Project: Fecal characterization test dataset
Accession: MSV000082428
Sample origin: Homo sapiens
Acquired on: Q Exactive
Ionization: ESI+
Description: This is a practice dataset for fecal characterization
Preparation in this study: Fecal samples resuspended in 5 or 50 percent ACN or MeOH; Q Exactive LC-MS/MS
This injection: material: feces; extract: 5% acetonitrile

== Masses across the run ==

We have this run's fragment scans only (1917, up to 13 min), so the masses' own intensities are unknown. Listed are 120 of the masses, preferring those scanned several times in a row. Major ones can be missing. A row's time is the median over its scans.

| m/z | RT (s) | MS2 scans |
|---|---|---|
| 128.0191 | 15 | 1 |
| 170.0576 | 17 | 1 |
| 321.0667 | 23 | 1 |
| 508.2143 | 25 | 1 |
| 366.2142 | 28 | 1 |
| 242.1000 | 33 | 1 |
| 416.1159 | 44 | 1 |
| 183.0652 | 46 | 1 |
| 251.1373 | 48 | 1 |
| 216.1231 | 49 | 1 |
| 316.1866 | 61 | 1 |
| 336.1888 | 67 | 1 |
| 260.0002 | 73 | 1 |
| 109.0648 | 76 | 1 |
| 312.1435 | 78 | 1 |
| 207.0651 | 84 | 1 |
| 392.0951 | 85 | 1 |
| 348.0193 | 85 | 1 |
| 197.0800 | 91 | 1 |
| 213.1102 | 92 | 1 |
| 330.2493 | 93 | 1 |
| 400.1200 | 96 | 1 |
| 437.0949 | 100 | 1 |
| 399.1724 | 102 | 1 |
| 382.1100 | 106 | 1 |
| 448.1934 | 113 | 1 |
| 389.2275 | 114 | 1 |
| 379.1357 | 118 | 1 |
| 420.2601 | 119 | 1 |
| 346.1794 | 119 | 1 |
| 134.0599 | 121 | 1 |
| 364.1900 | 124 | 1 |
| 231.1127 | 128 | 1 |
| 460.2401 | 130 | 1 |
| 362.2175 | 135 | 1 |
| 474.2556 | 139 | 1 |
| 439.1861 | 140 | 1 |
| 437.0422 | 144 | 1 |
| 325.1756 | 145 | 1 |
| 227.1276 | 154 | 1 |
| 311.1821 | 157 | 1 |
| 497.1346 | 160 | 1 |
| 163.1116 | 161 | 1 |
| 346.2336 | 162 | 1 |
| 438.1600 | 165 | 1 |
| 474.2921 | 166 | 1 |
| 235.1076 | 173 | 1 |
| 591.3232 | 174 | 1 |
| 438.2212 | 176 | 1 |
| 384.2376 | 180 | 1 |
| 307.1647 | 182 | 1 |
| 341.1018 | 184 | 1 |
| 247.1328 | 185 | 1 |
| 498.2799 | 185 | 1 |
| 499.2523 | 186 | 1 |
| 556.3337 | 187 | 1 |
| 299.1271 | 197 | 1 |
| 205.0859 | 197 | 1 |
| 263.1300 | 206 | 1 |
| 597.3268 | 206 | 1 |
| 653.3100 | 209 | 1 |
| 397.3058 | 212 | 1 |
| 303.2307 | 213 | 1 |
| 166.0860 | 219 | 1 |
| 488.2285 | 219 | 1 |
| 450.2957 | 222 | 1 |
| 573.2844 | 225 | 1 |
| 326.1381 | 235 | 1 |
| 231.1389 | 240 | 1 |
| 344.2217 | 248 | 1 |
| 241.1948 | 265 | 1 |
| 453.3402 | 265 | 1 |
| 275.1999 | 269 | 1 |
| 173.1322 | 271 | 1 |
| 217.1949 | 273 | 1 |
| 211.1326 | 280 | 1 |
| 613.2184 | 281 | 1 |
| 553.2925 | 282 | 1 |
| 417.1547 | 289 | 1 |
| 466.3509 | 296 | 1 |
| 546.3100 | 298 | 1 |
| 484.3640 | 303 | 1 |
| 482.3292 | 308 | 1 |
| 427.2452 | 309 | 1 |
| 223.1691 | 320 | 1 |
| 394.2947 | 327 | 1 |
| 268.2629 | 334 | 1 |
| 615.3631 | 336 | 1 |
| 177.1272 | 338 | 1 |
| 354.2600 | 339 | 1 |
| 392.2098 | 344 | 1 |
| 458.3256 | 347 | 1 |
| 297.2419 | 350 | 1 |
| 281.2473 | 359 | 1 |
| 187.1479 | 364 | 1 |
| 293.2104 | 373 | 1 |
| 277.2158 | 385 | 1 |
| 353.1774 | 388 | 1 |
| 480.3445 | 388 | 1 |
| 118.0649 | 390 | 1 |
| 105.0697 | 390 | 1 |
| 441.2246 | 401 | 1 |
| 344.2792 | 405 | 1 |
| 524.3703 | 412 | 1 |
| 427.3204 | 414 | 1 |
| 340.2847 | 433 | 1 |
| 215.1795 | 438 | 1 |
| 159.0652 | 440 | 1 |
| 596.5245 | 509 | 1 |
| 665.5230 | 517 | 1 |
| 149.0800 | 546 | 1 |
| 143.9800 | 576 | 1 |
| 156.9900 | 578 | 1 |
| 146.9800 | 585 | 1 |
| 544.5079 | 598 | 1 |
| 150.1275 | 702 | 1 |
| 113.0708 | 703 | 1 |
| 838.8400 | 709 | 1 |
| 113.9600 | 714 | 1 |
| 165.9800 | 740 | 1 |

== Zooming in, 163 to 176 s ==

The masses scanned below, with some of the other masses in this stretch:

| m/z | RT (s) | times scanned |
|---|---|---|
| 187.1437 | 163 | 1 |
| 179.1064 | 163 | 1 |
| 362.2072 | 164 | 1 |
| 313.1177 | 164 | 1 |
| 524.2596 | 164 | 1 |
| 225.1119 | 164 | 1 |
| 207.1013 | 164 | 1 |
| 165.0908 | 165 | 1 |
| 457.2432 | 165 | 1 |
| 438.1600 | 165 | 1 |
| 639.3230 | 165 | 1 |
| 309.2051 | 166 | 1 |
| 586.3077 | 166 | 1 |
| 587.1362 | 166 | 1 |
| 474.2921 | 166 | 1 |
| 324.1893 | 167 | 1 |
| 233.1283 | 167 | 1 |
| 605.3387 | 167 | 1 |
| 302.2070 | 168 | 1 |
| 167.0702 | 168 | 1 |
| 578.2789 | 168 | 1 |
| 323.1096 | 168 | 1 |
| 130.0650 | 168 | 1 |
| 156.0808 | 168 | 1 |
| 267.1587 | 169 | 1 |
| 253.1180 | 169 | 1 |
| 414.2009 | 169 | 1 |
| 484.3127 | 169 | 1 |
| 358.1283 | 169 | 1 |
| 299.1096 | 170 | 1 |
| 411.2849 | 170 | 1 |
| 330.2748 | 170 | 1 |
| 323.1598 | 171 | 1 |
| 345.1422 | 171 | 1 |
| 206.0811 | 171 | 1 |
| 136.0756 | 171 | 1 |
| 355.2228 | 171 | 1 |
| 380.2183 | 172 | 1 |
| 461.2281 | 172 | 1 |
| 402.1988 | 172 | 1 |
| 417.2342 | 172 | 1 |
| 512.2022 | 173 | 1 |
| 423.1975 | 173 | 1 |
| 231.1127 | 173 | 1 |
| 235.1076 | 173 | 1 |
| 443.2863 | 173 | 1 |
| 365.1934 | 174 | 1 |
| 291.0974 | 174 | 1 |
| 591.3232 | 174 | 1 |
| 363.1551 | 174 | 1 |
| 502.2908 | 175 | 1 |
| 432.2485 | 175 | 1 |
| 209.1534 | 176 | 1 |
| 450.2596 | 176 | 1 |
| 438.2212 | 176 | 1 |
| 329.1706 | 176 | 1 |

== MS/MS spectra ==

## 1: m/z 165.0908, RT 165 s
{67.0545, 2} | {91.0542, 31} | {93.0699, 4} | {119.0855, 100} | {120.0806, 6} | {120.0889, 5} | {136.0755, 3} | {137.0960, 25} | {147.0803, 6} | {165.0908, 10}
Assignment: The ion is C10H13O2+.
Peaks: m/z 165.0908 C10H13O2+ precursor | m/z 147.0803 C10H11O+ (loss of H2O) | m/z 137.0960 C9H13O+ (loss of CO) | m/z 119.0855 C9H11+ (loss of CH2O2) | m/z 91.0542 C7H7+ (loss of C3H6O2)

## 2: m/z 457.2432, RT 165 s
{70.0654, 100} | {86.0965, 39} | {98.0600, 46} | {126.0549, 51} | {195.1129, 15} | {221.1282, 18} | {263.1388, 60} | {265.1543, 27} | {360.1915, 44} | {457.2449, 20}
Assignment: C24H33N4O5+; most likely C24H32N4O5 as [M+H]+. No structure assigned. This scan alone may not settle the call.
Chance of each structure for C24H32N4O5 [M+H]+: 0.18 O=C(O)C(Cc1ccccc1)NC(=O)C1CCCN1C(=O)C1CCCN1C(=O)C1CCCN1 (in silico) | 0.82 none of these
Peaks: m/z 457.2449 C24H33N4O5+ precursor | m/z 360.1915 C19H26N3O4+ (loss of C5H7NO) | m/z 265.1543 C14H21N2O3+ | m/z 263.1388 C14H19N2O3+ | m/z 221.1282 C12H17N2O2+ | m/z 195.1129 C10H15N2O2+ | m/z 126.0549 C6H8NO2+ | m/z 98.0600 C5H8NO+ | m/z 86.0965 C5H12N+ | m/z 70.0654 C4H8N+

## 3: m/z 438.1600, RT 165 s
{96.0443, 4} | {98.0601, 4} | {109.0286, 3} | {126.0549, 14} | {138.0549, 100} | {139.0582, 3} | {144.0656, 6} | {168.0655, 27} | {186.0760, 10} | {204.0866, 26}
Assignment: The ion is C17H28NO12+.
Peaks: m/z 204.0866 C8H14NO5+ | m/z 186.0760 C8H12NO4+ | m/z 168.0655 C8H10NO3+ | m/z 144.0656 C6H10NO3+ | m/z 138.0549 C7H8NO2+ | m/z 126.0549 C6H8NO2+ | m/z 96.0443 C5H6NO+

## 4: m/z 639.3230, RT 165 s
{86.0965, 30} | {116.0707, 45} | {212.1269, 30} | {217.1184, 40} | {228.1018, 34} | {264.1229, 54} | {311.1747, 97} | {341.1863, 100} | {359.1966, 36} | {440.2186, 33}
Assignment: C30H47N4O11+; most likely C30H46N4O11 as [M+H]+. No structure assigned.
Chance of each structure for C30H46N4O11 [M+H]+: 0.11 CC(C)CC(NC(=O)C(Cc1ccccc1)NCC(=O)C(O)C(O)C(O)CO)C(=O)NC(C(=O)N1CCCC1C(=O)O)C(C)O (in silico) | 0.89 none of these
Peaks: m/z 440.2186 C26H32O6+• | m/z 359.1966 C20H27N2O4+ | m/z 341.1863 C20H25N2O3+ | m/z 311.1747 C19H23N2O2+ | m/z 264.1229 C14H18NO4+ | m/z 228.1018 C14H14NO2+ | m/z 217.1184 C9H17N2O4+ | m/z 212.1269 C9H16N4O2+• | m/z 116.0707 C5H10NO2+ | m/z 86.0965 C5H12N+

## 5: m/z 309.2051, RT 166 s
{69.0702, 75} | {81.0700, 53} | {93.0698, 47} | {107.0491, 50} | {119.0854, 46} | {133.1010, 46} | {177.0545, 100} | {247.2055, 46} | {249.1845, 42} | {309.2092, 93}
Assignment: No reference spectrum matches. Formula: undetermined. Precursor loses C2H4O2 to 249.1845. By mass alone: 133.1010 C10H13+, 119.0854 C9H11+, 107.0491 C7H7O+, 93.0698 C7H9+, 81.0700 C6H9+, 69.0702 C5H9+.

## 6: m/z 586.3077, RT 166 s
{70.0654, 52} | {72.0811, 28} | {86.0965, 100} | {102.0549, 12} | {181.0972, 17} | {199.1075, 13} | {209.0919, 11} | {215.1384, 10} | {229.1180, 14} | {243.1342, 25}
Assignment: C26H44N5O10+; most likely C26H43N5O10 as [M+H]+. No structure assigned.
Peaks: m/z 243.1342 C11H19N2O4+ | m/z 229.1180 C10H17N2O4+ | m/z 215.1384 C10H19N2O3+ | m/z 209.0919 C10H13N2O3+ | m/z 199.1075 C9H15N2O3+ | m/z 181.0972 C9H13N2O2+ | m/z 102.0549 C4H8NO2+ | m/z 86.0965 C5H12N+ | m/z 72.0811 C4H10N+ | m/z 70.0654 C4H8N+

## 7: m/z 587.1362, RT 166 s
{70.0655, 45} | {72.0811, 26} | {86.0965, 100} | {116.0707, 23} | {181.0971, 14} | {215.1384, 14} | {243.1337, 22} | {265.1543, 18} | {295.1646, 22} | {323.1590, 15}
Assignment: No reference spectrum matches. Ranked ion formulas (unconfirmed): C24H31N2O11S2+ 0.08. By mass alone: 116.0707 C5H10NO2+, 86.0965 C5H12N+, 72.0811 C4H10N+, 70.0655 C4H8N+. Often a marker: 86.0965 (leucine or isoleucine immonium), 70.0655 (proline immonium); isomers are possible.

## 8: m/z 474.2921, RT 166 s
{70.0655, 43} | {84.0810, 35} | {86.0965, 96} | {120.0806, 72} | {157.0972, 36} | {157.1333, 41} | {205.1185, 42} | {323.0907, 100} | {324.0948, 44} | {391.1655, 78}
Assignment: Ion formula probably C21H40N5O7+. This scan alone may not settle the call.
Peaks: m/z 205.1185 C8H17N2O4+ | m/z 157.1333 C8H17N2O+ | m/z 157.0972 C7H13N2O2+ | m/z 120.0806 C8H10N+ | m/z 86.0965 C5H12N+ | m/z 84.0810 C5H10N+ | m/z 70.0655 C4H8N+

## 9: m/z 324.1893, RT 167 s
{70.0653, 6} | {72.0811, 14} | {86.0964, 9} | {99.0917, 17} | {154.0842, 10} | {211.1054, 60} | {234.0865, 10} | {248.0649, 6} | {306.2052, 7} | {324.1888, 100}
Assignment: C14H27N3NaO4+; most likely C14H27N3O4 as [M+Na]+. No structure assigned. Another ion of the same compound would help confirm this.
Peaks: m/z 324.1888 C14H27N3NaO4+ precursor | m/z 211.1054 C8H16N2NaO3+ | m/z 154.0842 C6H13NNaO2+ | m/z 99.0917 C5H11N2+ | m/z 86.0964 C5H12N+ | m/z 72.0811 C4H10N+ | m/z 70.0653 C4H8N+

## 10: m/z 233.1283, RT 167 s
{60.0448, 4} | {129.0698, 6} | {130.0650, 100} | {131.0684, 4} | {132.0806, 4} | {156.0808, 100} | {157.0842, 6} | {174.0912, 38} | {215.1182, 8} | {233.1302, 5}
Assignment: [M+H]+ of C13H16N2O2; best candidate, uncertain: N-acetyl-l-tryptophanol, CC(=O)NC(CO)Cc1c[nH]c2ccccc12.
Chance of each structure for C13H16N2O2 [M+H]+: 0.62 N-acetyl-l-tryptophanol, CC(=O)NC(CO)Cc1c[nH]c2ccccc12 | 0.38 none of these
Peaks: m/z 233.1302 C13H17N2O2+ precursor | m/z 215.1182 C13H15N2O+ (loss of H2O) | m/z 174.0912 C11H12NO+ (loss of C2H5NO) | m/z 156.0808 C11H10N+ (loss of C2H7NO2) | m/z 132.0806 C9H10N+ | m/z 130.0650 C9H8N+ | m/z 129.0698 C10H9+

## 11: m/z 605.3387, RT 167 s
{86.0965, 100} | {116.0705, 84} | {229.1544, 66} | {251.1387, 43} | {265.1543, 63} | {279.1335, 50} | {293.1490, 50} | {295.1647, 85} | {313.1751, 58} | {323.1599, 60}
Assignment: C27H49N4O11+; most likely C27H48N4O11 as [M+H]+. No structure assigned. Likely class: Carboxylic acids and derivatives.
Peaks: m/z 323.1599 C16H23N2O5+ | m/z 313.1751 C15H25N2O5+ | m/z 295.1647 C15H23N2O4+ | m/z 293.1490 C15H21N2O4+ | m/z 279.1335 C14H19N2O4+ | m/z 265.1543 C14H21N2O3+ | m/z 251.1387 C13H19N2O3+ | m/z 229.1544 C11H21N2O3+ | m/z 116.0705 C5H10NO2+ | m/z 86.0965 C5H12N+

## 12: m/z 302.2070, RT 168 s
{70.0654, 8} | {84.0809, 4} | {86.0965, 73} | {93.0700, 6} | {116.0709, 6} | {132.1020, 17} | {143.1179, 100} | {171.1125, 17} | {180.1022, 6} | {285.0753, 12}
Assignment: Appears at about the same time as scan 9, and the two masses fit one molecule, C14H27N3O4, as [M+Na]+ there and [M+H]+ here. That would make the ion C14H28N3O4+.
Peaks: m/z 143.1179 C7H15N2O+ | m/z 132.1020 C6H14NO2+ | m/z 116.0709 C5H10NO2+ | m/z 86.0965 C5H12N+ | m/z 84.0809 C5H10N+ | m/z 70.0654 C4H8N+

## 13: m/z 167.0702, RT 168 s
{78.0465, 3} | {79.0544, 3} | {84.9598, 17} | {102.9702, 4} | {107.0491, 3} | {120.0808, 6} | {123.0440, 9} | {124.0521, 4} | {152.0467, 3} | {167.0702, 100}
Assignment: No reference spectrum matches. Formula: undetermined. Precursor loses C2H4O2 to 107.0491. By mass alone: 123.0440 C7H7O2+, 107.0491 C7H7O+, 79.0544 C6H7+.

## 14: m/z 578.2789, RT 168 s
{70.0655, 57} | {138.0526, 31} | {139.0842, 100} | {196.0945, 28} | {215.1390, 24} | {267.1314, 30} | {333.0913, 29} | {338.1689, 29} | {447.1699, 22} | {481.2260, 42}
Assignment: C25H41N5NaO9+; most likely C25H41N5O9 as [M+Na]+. No structure assigned.
Peaks: m/z 481.2260 C20H34N4NaO8+ (loss of C5H7NO) | m/z 338.1689 C14H25N3NaO5+ | m/z 267.1314 C11H20N2NaO4+ | m/z 215.1390 C10H19N2O3+ | m/z 196.0945 C8H15NNaO3+ | m/z 139.0842 C5H12N2NaO+ | m/z 138.0526 C5H9NNaO2+ | m/z 70.0655 C4H8N+

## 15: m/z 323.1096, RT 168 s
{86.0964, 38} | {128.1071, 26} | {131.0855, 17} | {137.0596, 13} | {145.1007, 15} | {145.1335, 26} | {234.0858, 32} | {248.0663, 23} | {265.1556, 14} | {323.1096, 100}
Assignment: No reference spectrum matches. Formula: undetermined. By mass alone: 145.1335 C7H17N2O+, 145.1007 C11H13+, 131.0855 C10H11+, 86.0964 C5H12N+. Often a marker: 86.0964 (leucine or isoleucine immonium); isomers are possible.

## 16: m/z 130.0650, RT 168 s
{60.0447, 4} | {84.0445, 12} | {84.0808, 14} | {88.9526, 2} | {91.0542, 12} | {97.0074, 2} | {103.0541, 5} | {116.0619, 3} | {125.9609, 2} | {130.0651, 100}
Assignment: Ion formula probably C9H8N+. Possibly formed in the source.

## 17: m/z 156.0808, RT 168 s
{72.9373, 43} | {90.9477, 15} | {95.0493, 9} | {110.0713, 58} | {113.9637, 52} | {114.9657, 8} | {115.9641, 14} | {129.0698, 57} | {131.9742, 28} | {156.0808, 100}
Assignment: Ion formula probably C11H10N+. Possibly formed in the source. Much of the strong signal is not assigned to this ion.

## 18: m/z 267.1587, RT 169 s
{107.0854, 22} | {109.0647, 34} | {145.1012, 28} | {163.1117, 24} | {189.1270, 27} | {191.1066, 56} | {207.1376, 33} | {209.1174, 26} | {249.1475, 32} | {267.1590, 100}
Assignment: Precursor ion composition C15H23O4+; no structure assigned.
Peaks: m/z 267.1590 C15H23O4+ precursor | m/z 249.1475 C15H21O3+ (loss of H2O) | m/z 209.1174 C12H17O3+ (loss of C3H6O) | m/z 207.1376 C13H19O2+ (loss of C2H4O2) | m/z 191.1066 C12H15O2+ (loss of C3H8O2) | m/z 189.1270 C13H17O+ (loss of C2H6O3) | m/z 163.1117 C11H15O+ | m/z 145.1012 C11H13+ | m/z 109.0647 C7H9O+ | m/z 107.0854 C8H11+

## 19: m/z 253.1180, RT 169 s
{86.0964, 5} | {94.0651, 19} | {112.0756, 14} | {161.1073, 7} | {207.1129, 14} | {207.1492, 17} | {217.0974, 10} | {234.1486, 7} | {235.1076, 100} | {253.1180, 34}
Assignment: C12H17N2O4+; most likely C12H16N2O4 as [M+H]+. No structure assigned.
Chance of each structure for C12H16N2O4 [M+H]+: 0.44 3-ethyl-2,5-pyrazinedipropanoic acid, CCc1nc(CCC(=O)O)cnc1CCC(=O)O | 0.07 Cc1nc(CCC(=O)O)c(C)nc1CCC(=O)O | 0.04 O=C(O)CCCc1cnc(CCCC(=O)O)cn1 (in silico) | 0.45 none of these
Peaks: m/z 253.1180 C12H17N2O4+ precursor | m/z 235.1076 C12H15N2O3+ (loss of H2O) | m/z 217.0974 C12H13N2O2+ (loss of 2 H2O) | m/z 207.1129 C11H15N2O2+ (loss of CH2O2) | m/z 161.1073 C10H13N2+ (loss of C2H4O4) | m/z 112.0756 C6H10NO+ | m/z 94.0651 C6H8N+ | m/z 86.0964 C5H12N+

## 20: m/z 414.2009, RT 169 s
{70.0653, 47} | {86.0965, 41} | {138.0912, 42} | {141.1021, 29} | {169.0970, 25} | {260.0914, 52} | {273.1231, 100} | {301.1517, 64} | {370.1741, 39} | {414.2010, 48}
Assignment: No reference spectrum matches. Formula: undetermined. By mass alone: 169.0970 C8H13N2O2+, 141.1021 C7H13N2O+, 138.0912 C8H12NO+, 86.0965 C5H12N+, 70.0653 C4H8N+. Often a marker: 86.0965 (leucine or isoleucine immonium), 70.0653 (proline immonium); isomers are possible.

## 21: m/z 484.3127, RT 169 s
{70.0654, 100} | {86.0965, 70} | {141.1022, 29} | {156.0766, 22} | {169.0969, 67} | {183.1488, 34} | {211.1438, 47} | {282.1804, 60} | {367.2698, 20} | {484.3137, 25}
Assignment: C23H42N5O6+; most likely C23H41N5O6 as [M+H]+. No structure assigned.
Chance of each structure for C23H41N5O6 [M+H]+: 0.09 CCC(C)C(N)C(=O)N1CCCC1C(=O)NC(C)C(=O)NC(C(=O)NC(C)C(=O)O)C(C)CC (in silico) | 0.03 CCC(C)C(NC(=O)C(C)NC(=O)C1CCCN1C(=O)C(N)CC(C)C)C(=O)NC(C)C(=O)O (in silico) | 0.88 none of these
Peaks: m/z 484.3137 C23H42N5O6+ precursor | m/z 367.2698 C19H35N4O3+ | m/z 282.1804 C14H24N3O3+ | m/z 211.1438 C11H19N2O2+ | m/z 183.1488 C10H19N2O+ | m/z 169.0969 C8H13N2O2+ | m/z 156.0766 C6H10N3O2+ | m/z 141.1022 C7H13N2O+ | m/z 86.0965 C5H12N+ | m/z 70.0654 C4H8N+

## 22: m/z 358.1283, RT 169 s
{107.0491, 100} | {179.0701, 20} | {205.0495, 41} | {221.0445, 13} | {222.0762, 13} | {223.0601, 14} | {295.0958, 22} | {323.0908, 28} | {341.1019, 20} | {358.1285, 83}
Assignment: Ion formula probably C19H20NO6+.
Peaks: m/z 358.1285 C19H20NO6+ precursor | m/z 341.1019 C19H17O6+ (loss of NH3) | m/z 323.0908 C19H15O5+ (loss of H2O + NH3) | m/z 295.0958 C18H15O4+ (loss of CH5NO2) | m/z 223.0601 C11H11O5+ | m/z 222.0762 C11H12NO4+ | m/z 221.0445 C11H9O5+ | m/z 205.0495 C11H9O4+ | m/z 179.0701 C10H11O3+ | m/z 107.0491 C7H7O+

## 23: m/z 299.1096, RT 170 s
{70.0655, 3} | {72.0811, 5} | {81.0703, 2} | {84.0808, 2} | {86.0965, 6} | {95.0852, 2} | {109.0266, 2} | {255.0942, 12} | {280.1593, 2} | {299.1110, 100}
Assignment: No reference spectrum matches. Formula: undetermined. By mass alone: 95.0852 C7H11+, 86.0965 C5H12N+, 84.0808 C5H10N+, 81.0703 C6H9+, 72.0811 C4H10N+, 70.0655 C4H8N+. Often a marker: 86.0965 (leucine or isoleucine immonium), 84.0808 (lysine or pipecolate immonium), 70.0655 (proline immonium); isomers are possible.

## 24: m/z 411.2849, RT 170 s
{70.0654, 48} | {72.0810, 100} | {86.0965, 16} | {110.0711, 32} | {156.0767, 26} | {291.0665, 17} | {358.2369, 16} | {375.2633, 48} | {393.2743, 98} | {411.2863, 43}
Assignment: C22H39N2O5+; most likely C22H38N2O5 as [M+H]+. No structure assigned.
Peaks: m/z 411.2863 C22H39N2O5+ precursor | m/z 393.2743 C22H37N2O4+ (loss of H2O) | m/z 375.2633 C22H35N2O3+ (loss of 2 H2O) | m/z 358.2369 C22H32NO3+ (loss of 2 H2O + NH3) | m/z 86.0965 C5H12N+ | m/z 72.0810 C4H10N+ | m/z 70.0654 C4H8N+

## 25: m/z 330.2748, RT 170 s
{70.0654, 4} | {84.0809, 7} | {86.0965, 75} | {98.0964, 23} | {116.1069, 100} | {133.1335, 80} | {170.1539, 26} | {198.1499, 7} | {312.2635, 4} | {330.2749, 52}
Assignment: C17H36N3O3+; most likely C17H35N3O3 as [M+H]+. No structure assigned. Likely class: Carboxylic acids and derivatives.
Peaks: m/z 330.2749 C17H36N3O3+ precursor | m/z 312.2635 C17H34N3O2+ (loss of H2O) | m/z 170.1539 C10H20NO+ | m/z 133.1335 C6H17N2O+ | m/z 116.1069 C6H14NO+ | m/z 98.0964 C6H12N+ | m/z 86.0965 C5H12N+ | m/z 84.0809 C5H10N+ | m/z 70.0654 C4H8N+

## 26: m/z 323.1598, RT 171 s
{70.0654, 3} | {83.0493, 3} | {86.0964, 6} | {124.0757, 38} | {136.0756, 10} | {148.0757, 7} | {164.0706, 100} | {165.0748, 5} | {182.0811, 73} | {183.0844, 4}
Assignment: Ion formula probably C16H23N2O5+.
Peaks: m/z 182.0811 C9H12NO3+ | m/z 164.0706 C9H10NO2+ | m/z 148.0757 C9H10NO+ | m/z 136.0756 C8H10NO+ | m/z 124.0757 C7H10NO+ | m/z 86.0964 C5H12N+

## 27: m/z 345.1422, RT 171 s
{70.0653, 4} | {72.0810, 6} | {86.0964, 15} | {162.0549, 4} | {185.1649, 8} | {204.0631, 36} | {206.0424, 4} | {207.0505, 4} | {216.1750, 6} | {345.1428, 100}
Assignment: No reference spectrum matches. Ranked ion formulas (unconfirmed): C16H22N2NaO5+ 0.10. By mass alone: 86.0964 C5H12N+, 72.0810 C4H10N+, 70.0653 C4H8N+. Often a marker: 86.0964 (leucine or isoleucine immonium); isomers are possible.

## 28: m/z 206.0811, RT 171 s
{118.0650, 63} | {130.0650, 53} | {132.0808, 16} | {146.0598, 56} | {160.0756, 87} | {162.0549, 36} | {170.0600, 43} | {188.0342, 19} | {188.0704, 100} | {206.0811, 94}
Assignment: C11H11NO3, [M+H]+: Indolelactic acid or an isomer (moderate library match). C(=O)(O)C(O)Cc1c[nH]c2ccccc12.
Peaks: m/z 206.0811 C11H12NO3+ precursor | m/z 188.0704 C11H10NO2+ (loss of H2O) | m/z 170.0600 C11H8NO+ (loss of 2 H2O) | m/z 160.0756 C10H10NO+ (loss of CH2O2) | m/z 146.0598 C9H8NO+ (loss of C2H4O2) | m/z 132.0808 C9H10N+ (loss of C2H2O3) | m/z 130.0650 C9H8N+ (loss of C2H4O3) | m/z 118.0650 C8H8N+ (loss of C3H4O3)

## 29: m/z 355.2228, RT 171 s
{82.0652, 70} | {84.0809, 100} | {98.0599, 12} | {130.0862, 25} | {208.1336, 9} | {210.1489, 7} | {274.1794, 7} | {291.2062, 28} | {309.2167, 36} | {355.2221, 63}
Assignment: C18H31N2O5+; most likely C18H30N2O5 as [M+H]+. No structure assigned. This scan alone may not settle the call.
Peaks: m/z 355.2221 C18H31N2O5+ precursor | m/z 309.2167 C17H29N2O3+ (loss of CH2O2) | m/z 291.2062 C17H27N2O2+ (loss of CH2O2 + H2O) | m/z 274.1794 C17H24NO2+ | m/z 210.1489 C12H20NO2+ | m/z 208.1336 C12H18NO2+ | m/z 130.0862 C6H12NO2+ | m/z 98.0599 C5H8NO+ | m/z 84.0809 C5H10N+ | m/z 82.0652 C5H8N+

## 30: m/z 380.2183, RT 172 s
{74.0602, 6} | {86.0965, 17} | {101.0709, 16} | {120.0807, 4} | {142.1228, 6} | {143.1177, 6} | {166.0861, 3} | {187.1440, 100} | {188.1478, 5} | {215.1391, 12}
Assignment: C19H30N3O5+; most likely C19H29N3O5 as [M+H]+. No structure assigned.
Chance of each structure for C19H29N3O5 [M+H]+: 0.44 Thr-Ile-Phe, CCC(C)C(NC(=O)C(N)C(C)O)C(=O)NC(Cc1ccccc1)C(=O)O | 0.07 Thr-Leu-Phe, CC(C)CC(NC(=O)C(N)C(C)O)C(=O)NC(Cc1ccccc1)C(=O)O | 0.49 none of these
Peaks: m/z 215.1391 C10H19N2O3+ | m/z 187.1440 C9H19N2O2+ | m/z 143.1177 C7H15N2O+ | m/z 142.1228 C8H16NO+ | m/z 120.0807 C8H10N+ | m/z 101.0709 C4H9N2O+ | m/z 86.0965 C5H12N+ | m/z 74.0602 C3H8NO+

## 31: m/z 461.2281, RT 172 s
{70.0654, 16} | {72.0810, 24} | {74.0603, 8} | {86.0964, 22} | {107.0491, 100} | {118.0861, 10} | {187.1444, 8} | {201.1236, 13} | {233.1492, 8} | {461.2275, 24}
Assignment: Ion formula probably C24H33N2O7+. Another ion of the same compound would help confirm this.
Peaks: m/z 461.2275 C24H33N2O7+ precursor | m/z 233.1492 C10H21N2O4+ | m/z 201.1236 C9H17N2O3+ | m/z 187.1444 C9H19N2O2+ | m/z 118.0861 C5H12NO2+ | m/z 107.0491 C7H7O+ | m/z 86.0964 C5H12N+ | m/z 74.0603 C3H8NO+ | m/z 72.0810 C4H10N+ | m/z 70.0654 C4H8N+

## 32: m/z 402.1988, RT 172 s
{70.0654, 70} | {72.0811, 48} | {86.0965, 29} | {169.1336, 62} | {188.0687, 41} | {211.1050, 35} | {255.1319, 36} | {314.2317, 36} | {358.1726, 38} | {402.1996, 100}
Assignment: Appears at about the same time as scan 30, and together they fit one molecule, C19H29N3O5, as [M+H]+ there and [M+Na]+ here. That would make the ion C19H29N3NaO5+.
Chance of each structure for C19H29N3O5 [M+Na]+: 0.11 Thr-Ile-Phe, CCC(C)C(NC(=O)C(N)C(C)O)C(=O)NC(Cc1ccccc1)C(=O)O | 0.89 none of these
Peaks: m/z 402.1996 C19H29N3NaO5+ precursor | m/z 358.1726 C17H25N3NaO4+ (loss of C2H4O) | m/z 255.1319 C10H20N2NaO4+ | m/z 211.1050 C8H16N2NaO3+ | m/z 188.0687 C9H11NNaO2+ | m/z 169.1336 C9H17N2O+ | m/z 86.0965 C5H12N+ | m/z 72.0811 C4H10N+ | m/z 70.0654 C4H8N+

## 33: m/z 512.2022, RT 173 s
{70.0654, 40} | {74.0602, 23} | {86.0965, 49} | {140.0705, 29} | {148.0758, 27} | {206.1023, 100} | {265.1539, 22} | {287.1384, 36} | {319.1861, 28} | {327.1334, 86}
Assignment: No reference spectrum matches. Ranked ion formulas (unconfirmed): C26H30N3O8+ 0.34. By mass alone: 140.0705 C7H10NO2+, 86.0965 C5H12N+, 74.0602 C3H8NO+, 70.0654 C4H8N+. Often a marker: 86.0965 (leucine or isoleucine immonium), 70.0654 (proline immonium); isomers are possible.

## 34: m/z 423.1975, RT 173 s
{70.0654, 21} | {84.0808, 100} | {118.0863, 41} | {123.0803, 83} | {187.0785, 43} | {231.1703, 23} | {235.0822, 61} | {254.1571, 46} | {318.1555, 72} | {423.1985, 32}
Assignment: C18H35N2O5S2+; most likely C18H34N2O5S2 as [M+H]+. No structure assigned.
Peaks: m/z 423.1985 C18H35N2O5S2+ precursor | m/z 318.1555 C15H28NO2S2+ | m/z 254.1571 C14H24NOS+ | m/z 235.0822 C10H19O2S2+ | m/z 231.1703 C11H23N2O3+ | m/z 187.0785 C9H15O2S+ | m/z 123.0803 C8H11O+ | m/z 118.0863 C5H12NO2+ | m/z 84.0808 C5H10N+ | m/z 70.0654 C4H8N+

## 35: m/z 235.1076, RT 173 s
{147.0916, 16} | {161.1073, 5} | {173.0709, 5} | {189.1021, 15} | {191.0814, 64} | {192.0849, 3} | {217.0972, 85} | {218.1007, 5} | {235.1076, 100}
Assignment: Elutes with scan 19, and together they fit one molecule, C12H16N2O4, as [M+H]+ there and [M+H-H2O]+ here. From this scan alone: [M+H]+ of C12H14N2O3; best candidate, uncertain: 4-(2-hydroxyethyl)-6,7-dimethyl-1H-quinoxaline-2,3-dione, Cc1cc2[nH]c(=O)c(=O)n(CCO)c2cc1C.
Chance of each structure for C12H14N2O3 [M+H]+: 0.56 4-(2-hydroxyethyl)-6,7-dimethyl-1H-quinoxaline-2,3-dione, Cc1cc2[nH]c(=O)c(=O)n(CCO)c2cc1C | 0.44 none of these
Peaks: m/z 235.1076 C12H15N2O3+ precursor | m/z 217.0972 C12H13N2O2+ (loss of H2O) | m/z 191.0814 C10H11N2O2+ (loss of C2H4O) | m/z 189.1021 C11H13N2O+ (loss of CH2O2) | m/z 173.0709 C10H9N2O+ (loss of C2H6O2) | m/z 161.1073 C10H13N2+ (loss of C2H2O3) | m/z 147.0916 C9H11N2+ (loss of C3H4O3)

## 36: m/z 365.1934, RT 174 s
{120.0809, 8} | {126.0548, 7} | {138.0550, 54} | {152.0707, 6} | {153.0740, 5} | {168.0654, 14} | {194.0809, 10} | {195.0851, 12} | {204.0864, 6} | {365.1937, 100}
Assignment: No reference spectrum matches. Formula: undetermined. By mass alone: 152.0707 C8H10NO2+, 138.0550 C7H8NO2+, 126.0548 C6H8NO2+, 120.0809 C8H10N+.

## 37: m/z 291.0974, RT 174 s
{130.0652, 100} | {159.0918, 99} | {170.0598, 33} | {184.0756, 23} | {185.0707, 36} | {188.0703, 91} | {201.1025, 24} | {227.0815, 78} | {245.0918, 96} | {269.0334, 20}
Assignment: [M+H]+ of C14H14N2O5; best candidate, uncertain: Malonyltryptophan, O=C(O)CC(=O)NC(Cc1c[nH]c2ccccc12)C(=O)O.
Chance of each structure for C14H14N2O5 [M+H]+: 0.64 Malonyltryptophan, O=C(O)CC(=O)NC(Cc1c[nH]c2ccccc12)C(=O)O | 0.36 none of these
Peaks: m/z 245.0918 C13H13N2O3+ (loss of CH2O2) | m/z 227.0815 C13H11N2O2+ (loss of CH2O2 + H2O) | m/z 201.1025 C12H13N2O+ (loss of C2H2O4) | m/z 188.0703 C11H10NO2+ | m/z 185.0707 C11H9N2O+ | m/z 184.0756 C12H10NO+ | m/z 170.0598 C11H8NO+ | m/z 159.0918 C10H11N2+ | m/z 130.0652 C9H8N+

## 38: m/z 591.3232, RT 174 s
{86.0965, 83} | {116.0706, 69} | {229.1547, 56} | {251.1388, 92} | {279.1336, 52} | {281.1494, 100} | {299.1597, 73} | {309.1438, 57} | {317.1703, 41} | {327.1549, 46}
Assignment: C26H47N4O11+; most likely C26H46N4O11 as [M+H]+. No structure assigned.
Peaks: m/z 327.1549 C15H23N2O6+ | m/z 317.1703 C14H25N2O6+ | m/z 309.1438 C15H21N2O5+ | m/z 299.1597 C14H23N2O5+ | m/z 281.1494 C14H21N2O4+ | m/z 279.1336 C14H19N2O4+ | m/z 251.1388 C13H19N2O3+ | m/z 229.1547 C11H21N2O3+ | m/z 116.0706 C5H10NO2+ | m/z 86.0965 C5H12N+

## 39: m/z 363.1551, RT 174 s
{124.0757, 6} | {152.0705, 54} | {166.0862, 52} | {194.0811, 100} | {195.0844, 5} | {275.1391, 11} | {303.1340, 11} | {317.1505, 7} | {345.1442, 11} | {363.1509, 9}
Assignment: Ion formula probably C18H23N2O6+.
Peaks: m/z 363.1509 C18H23N2O6+ precursor | m/z 345.1442 C18H21N2O5+ (loss of H2O) | m/z 317.1505 C17H21N2O4+ (loss of CH2O2) | m/z 303.1340 C16H19N2O4+ (loss of C2H4O2) | m/z 275.1391 C15H19N2O3+ (loss of C3H4O3) | m/z 194.0811 C10H12NO3+ | m/z 166.0862 C9H12NO2+ | m/z 152.0705 C8H10NO2+ | m/z 124.0757 C7H10NO+

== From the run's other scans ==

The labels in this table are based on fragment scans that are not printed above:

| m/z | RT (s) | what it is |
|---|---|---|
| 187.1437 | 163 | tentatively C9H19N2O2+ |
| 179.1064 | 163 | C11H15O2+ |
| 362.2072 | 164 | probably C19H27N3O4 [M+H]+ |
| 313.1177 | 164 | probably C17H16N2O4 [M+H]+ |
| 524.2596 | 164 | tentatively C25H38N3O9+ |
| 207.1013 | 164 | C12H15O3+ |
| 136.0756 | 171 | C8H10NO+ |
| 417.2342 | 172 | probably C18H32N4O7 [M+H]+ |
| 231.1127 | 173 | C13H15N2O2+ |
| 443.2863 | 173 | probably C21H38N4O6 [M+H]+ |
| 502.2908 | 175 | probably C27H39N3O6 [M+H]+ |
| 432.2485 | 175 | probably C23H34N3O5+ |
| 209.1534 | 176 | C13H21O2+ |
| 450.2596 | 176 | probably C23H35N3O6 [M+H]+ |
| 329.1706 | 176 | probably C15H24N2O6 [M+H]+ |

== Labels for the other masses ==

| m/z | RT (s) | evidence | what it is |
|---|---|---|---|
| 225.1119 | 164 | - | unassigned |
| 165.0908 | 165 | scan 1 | C10H13O2+ |
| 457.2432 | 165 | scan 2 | probably C24H32N4O5 [M+H]+ |
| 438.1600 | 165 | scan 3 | C17H28NO12+ |
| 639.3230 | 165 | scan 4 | probably C30H46N4O11 [M+H]+ |
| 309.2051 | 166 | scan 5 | unassigned |
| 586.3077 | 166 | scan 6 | probably C26H43N5O10 [M+H]+ |
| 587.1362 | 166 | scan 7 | unassigned |
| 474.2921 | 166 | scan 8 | tentatively C21H40N5O7+ |
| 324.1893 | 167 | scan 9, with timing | probably [M+Na]+ of the molecule that gives 302.2070 (C14H27N3O4) |
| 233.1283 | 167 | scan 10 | tentatively N-acetyl-l-tryptophanol, C13H16N2O2 [M+H]+ |
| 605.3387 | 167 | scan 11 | probably C27H48N4O11 [M+H]+ |
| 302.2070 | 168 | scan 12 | probably C14H27N3O4 [M+H]+ |
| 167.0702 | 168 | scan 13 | unassigned |
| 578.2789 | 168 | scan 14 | probably C25H41N5O9 [M+Na]+ |
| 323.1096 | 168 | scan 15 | unassigned |
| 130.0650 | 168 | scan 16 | tentatively C9H8N+ |
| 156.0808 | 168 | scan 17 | tentatively C11H10N+ (the spectrum may be mixed) |
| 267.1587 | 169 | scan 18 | C15H23O4+ |
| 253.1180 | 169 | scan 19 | probably C12H16N2O4 [M+H]+ |
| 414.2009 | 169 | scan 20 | unassigned |
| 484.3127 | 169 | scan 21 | probably C23H41N5O6 [M+H]+ |
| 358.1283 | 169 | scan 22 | tentatively C19H20NO6+ |
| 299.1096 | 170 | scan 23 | unassigned |
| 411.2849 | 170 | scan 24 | probably C22H38N2O5 [M+H]+ |
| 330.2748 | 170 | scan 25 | probably C17H35N3O3 [M+H]+ |
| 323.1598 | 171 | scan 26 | tentatively C16H23N2O5+ |
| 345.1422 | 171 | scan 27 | unassigned |
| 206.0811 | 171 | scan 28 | tentatively Indolelactic acid or an isomer, C11H11NO3 [M+H]+ |
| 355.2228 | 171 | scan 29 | probably C18H30N2O5 [M+H]+ |
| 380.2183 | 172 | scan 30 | probably C19H29N3O5 [M+H]+ |
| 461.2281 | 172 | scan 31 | tentatively C24H33N2O7+ |
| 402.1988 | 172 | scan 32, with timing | probably [M+Na]+ of the molecule that gives 380.2183 (C19H29N3O5) |
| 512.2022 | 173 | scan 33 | unassigned |
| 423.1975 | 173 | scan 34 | probably C18H34N2O5S2 [M+H]+ |
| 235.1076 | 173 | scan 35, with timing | tentatively 4-(2-hydroxyethyl)-6,7-dimethyl-1H-quinoxaline-2,3-dione, C12H14N2O3 [M+H]+, though it may just be [M+H-H2O]+ of the molecule that gives 253.1180 (C12H16N2O4) |
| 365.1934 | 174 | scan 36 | unassigned |
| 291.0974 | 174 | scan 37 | tentatively Malonyltryptophan, C14H14N2O5 [M+H]+ |
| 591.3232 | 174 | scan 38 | probably C26H46N4O11 [M+H]+ |
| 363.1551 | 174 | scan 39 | tentatively C18H23N2O6+ |
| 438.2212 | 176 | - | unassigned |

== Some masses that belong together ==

- At 168 s, 2 masses probably come from one molecule, C14H27N3O4: 302.2070 [M+H]+ and 324.1893 [M+Na]+.
- At 172 s, 2 masses probably come from one molecule, C19H29N3O5: 380.2183 [M+H]+ and 402.1988 [M+Na]+.